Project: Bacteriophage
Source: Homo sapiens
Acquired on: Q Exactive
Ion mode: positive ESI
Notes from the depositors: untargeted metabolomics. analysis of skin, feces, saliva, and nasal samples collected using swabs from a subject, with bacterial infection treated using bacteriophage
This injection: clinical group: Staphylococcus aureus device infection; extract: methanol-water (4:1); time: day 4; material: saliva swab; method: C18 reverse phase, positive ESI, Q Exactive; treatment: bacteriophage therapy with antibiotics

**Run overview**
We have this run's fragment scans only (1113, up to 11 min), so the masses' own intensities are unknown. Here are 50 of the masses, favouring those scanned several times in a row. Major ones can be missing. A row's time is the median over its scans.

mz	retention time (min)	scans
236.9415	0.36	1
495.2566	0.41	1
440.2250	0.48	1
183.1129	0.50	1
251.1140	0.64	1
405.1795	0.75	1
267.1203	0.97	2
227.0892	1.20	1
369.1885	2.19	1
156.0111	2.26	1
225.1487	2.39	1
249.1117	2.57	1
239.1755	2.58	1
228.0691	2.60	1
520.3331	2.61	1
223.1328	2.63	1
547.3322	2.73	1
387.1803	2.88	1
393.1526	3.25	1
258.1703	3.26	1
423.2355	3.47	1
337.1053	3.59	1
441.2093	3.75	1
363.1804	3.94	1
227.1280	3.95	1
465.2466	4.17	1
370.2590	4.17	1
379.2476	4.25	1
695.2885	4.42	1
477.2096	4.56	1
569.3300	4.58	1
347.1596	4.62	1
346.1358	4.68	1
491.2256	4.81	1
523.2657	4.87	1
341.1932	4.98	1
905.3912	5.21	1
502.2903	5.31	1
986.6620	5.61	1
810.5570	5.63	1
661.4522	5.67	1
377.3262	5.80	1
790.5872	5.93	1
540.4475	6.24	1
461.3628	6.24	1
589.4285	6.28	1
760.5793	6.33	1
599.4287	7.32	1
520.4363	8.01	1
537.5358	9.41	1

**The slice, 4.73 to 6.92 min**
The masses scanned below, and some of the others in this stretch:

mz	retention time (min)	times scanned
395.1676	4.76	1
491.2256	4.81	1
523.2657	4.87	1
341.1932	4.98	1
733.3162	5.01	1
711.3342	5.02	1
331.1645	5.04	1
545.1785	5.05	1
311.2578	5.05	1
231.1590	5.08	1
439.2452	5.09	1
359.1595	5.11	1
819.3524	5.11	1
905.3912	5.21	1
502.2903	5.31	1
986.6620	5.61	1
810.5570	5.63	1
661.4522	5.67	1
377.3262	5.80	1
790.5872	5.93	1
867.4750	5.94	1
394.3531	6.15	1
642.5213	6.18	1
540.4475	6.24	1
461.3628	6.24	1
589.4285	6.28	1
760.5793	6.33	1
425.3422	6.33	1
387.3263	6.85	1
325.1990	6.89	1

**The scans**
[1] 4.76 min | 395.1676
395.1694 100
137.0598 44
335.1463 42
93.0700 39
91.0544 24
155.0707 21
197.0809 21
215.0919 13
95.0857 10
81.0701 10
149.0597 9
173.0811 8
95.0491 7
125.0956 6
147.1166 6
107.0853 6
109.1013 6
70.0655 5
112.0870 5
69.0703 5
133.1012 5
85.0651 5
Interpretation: Neutral losses: C2H4O2 to 335.1463. Tentative formulas, best first: C16H23N6O6+, score 0.53. The first would be C16H22N6O6 as [M+H]+. Assuming C16H23N6O6+: fragment formulas: 335.1463 C14H19N6O4+, 215.0919 C10H15O5+, 197.0809 C10H13O4+, 173.0811 C8H13O4+, 155.0707 C8H11O3+, 149.0597 C9H9O2+, 147.1166 C11H15+, 137.0598 C8H9O2+, 133.1012 C10H13+, 125.0956 C8H13O+, 112.0870 C5H10N3+, 109.1013 C8H13+, 107.0853 C8H11+, 95.0857 C7H11+, 95.0491 C6H7O+, 93.0700 C7H9+, 91.0544 C7H7+, 85.0651 C5H9O+, 81.0701 C6H9+, 70.0655 C4H8N+, 69.0703 C5H9+. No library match.

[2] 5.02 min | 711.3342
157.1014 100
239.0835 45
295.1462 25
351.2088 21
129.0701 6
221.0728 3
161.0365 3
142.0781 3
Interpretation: Fragments with one fitting formula: 157.1014 C12H13+, 129.0701 C10H9+. Formula: undetermined. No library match.

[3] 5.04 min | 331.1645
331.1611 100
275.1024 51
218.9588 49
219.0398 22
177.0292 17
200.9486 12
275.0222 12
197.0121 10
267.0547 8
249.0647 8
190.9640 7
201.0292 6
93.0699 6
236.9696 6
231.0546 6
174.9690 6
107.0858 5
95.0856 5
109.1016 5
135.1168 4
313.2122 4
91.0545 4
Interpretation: Neutral losses: C4H8 to 275.1024. Fragments with one fitting formula: 135.1168 C10H15+, 109.1016 C8H13+, 107.0858 C8H11+, 95.0856 C7H11+, 93.0699 C7H9+, 91.0545 C7H7+. Formula: undetermined. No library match.

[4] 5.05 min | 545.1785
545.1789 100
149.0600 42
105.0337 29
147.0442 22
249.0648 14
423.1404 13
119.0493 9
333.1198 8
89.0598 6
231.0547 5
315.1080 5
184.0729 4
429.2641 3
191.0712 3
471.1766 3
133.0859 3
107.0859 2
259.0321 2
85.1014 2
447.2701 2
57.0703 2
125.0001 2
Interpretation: Tentative composition C27H33N2O6S2+. This spectrum alone may not be enough to confirm it.
Annotated peaks: 57.0703 C4H9+ | 85.1014 C6H13+ | 105.0337 C7H5O+ | 107.0859 C8H11+ | 119.0493 C8H7O+ | 147.0442 C9H7O2+ | 149.0600 C9H9O2+ | 191.0712 C11H11O3+ | 249.0648 C13H15NS2+• | 315.1080 C15H23O3S2+ | 333.1198 C15H25O4S2+ | 423.1404 C20H27N2O4S2+ | 471.1766 C25H31N2O3S2+ | 545.1789 precursor

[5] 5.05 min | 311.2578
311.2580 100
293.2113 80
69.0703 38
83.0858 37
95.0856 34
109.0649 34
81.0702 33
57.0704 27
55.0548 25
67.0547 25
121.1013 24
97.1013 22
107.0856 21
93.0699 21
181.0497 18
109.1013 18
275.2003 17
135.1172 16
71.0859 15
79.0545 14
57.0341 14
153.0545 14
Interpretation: The ion is C19H35O3+.
Annotated peaks: 55.0548 C4H7+ | 57.0341 C3H5O+ | 57.0704 C4H9+ | 67.0547 C5H7+ | 69.0703 C5H9+ | 71.0859 C5H11+ | 79.0545 C6H7+ | 81.0702 C6H9+ | 83.0858 C6H11+ | 93.0699 C7H9+ | 95.0856 C7H11+ | 97.1013 C7H13+ | 107.0856 C8H11+ | 109.0649 C7H9O+ | 109.1013 C8H13+ | 121.1013 C9H13+ | 135.1172 C10H15+ | 311.2580 precursor

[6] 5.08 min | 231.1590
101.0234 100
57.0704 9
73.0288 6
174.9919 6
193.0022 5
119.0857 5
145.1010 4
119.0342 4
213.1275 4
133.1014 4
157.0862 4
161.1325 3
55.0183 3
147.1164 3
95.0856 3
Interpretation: Tentatively Dibutyl succinate, CCCCOC(=O)CCC(=O)OCCCC (C12H22O4, [M+H]+).
Annotated peaks: 57.0704 C4H9+ | 73.0288 C3H5O2+ | 101.0234 C4H5O3+ | 119.0342 C4H7O4+ | 119.0857 C9H11+ | 145.1010 C11H13+
Structure candidates for C12H22O4 [M+H]+, most likely first: Dibutyl succinate, CCCCOC(=O)CCC(=O)OCCCC: 57% | bis(2-methylpropyl) 2-methylpropanedioate, CC(C)COC(=O)C(C)C(=O)OCC(C)C: 4% | none of these: 39%

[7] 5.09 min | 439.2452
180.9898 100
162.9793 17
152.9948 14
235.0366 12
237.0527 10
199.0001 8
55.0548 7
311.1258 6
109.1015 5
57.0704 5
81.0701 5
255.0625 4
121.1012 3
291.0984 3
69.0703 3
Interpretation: C20H40O8P+; most likely C20H39O8P as [M+H]+. No structure assigned.
Annotated peaks: 55.0548 C4H7+ | 57.0704 C4H9+ | 81.0701 C6H9+ | 109.1015 C8H13+ | 152.9948 C3H6O5P+ | 162.9793 C4H4O5P+ | 180.9898 C4H6O6P+ | 199.0001 C4H8O7P+ | 235.0366 C8H12O6P+ | 237.0527 C8H14O6P+ | 311.1258 C12H24O7P+
Structure candidates for C20H39O8P [M+H]+, most likely first: CCCCOC(=O)C(CC(=O)OCCCCO)P(=O)(OCCCC)OCCCC (in silico): 12% | CCCCOC(=O)C(CC(=O)OCC(O)CC)P(=O)(OCCCC)OCCCC (in silico): 3% | none of these: 85%

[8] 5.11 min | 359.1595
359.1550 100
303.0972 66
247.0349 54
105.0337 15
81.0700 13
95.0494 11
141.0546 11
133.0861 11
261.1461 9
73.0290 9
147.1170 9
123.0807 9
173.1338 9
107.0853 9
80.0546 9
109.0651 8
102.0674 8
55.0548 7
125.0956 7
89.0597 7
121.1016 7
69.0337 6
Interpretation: Neutral losses: C4H8 to 303.0972. Fragments with one fitting formula: 147.1170 C11H15+, 141.0546 C7H9O3+, 133.0861 C6H13O3+, 123.0807 C8H11O+, 121.1016 C9H13+, 109.0651 C7H9O+, 107.0853 C8H11+, 95.0494 C6H7O+, 89.0597 C4H9O2+, 81.0700 C6H9+, 73.0290 C3H5O2+, 69.0337 C4H5O+, 55.0548 C4H7+. Commonly read as 133.0861 (polyethylene glycol unit), though other structures fit. Tentative formulas, best first: C19H23N2O5+, score 0.16; C15H29NaO6P+, score 0.12. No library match.

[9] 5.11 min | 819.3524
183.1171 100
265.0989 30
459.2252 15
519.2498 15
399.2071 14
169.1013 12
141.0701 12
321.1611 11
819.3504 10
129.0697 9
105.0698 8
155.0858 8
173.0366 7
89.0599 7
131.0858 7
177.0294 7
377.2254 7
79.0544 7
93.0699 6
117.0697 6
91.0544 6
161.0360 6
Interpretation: Fragments with one fitting formula: 169.1013 C13H13+, 155.0858 C12H11+, 141.0701 C11H9+, 131.0858 C10H11+, 129.0697 C10H9+, 117.0697 C9H9+, 105.0698 C8H9+, 93.0699 C7H9+, 91.0544 C7H7+, 89.0599 C4H9O2+, 79.0544 C6H7+. Formula: undetermined. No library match.

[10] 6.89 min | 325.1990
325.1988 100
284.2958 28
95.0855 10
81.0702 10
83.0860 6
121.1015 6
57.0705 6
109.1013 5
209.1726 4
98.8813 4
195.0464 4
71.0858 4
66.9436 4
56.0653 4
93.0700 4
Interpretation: Fragments with one fitting formula: 121.1015 C9H13+, 109.1013 C8H13+, 95.0855 C7H11+, 93.0700 C7H9+, 83.0860 C6H11+, 81.0702 C6H9+, 71.0858 C5H11+, 57.0705 C4H9+. Formula: undetermined. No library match.

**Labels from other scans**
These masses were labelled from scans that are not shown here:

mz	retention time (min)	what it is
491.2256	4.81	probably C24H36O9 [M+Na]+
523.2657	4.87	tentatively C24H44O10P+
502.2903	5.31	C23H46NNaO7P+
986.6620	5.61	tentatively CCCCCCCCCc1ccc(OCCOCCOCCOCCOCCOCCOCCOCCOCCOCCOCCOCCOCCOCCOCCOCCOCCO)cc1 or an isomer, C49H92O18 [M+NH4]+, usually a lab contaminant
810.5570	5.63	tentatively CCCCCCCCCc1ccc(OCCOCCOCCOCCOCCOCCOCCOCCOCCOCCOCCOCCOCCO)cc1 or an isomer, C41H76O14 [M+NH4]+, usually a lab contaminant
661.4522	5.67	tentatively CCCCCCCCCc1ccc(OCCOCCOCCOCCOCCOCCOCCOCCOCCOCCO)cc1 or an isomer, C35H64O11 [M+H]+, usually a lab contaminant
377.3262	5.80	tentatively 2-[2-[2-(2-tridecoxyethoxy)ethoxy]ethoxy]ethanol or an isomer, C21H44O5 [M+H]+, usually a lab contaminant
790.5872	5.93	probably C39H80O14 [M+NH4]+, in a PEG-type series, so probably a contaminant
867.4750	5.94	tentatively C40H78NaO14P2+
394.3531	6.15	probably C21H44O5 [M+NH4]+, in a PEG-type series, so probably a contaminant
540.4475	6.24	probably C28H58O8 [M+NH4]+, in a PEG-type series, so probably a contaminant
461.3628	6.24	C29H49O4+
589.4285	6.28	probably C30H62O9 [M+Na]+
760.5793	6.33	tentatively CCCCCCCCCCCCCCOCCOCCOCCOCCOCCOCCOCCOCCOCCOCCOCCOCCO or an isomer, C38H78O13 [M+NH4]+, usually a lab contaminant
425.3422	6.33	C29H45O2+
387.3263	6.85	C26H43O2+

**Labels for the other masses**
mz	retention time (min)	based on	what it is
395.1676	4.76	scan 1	unknown
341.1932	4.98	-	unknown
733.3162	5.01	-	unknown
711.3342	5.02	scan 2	unknown
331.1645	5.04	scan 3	unknown
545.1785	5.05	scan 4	tentatively C27H33N2O6S2+
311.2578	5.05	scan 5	C19H35O3+
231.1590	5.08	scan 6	tentatively Dibutyl succinate, C12H22O4 [M+H]+, usually a lab contaminant
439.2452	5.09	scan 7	probably C20H39O8P [M+H]+
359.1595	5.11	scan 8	unknown
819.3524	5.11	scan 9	unknown
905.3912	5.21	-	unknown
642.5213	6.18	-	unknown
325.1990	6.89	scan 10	unknown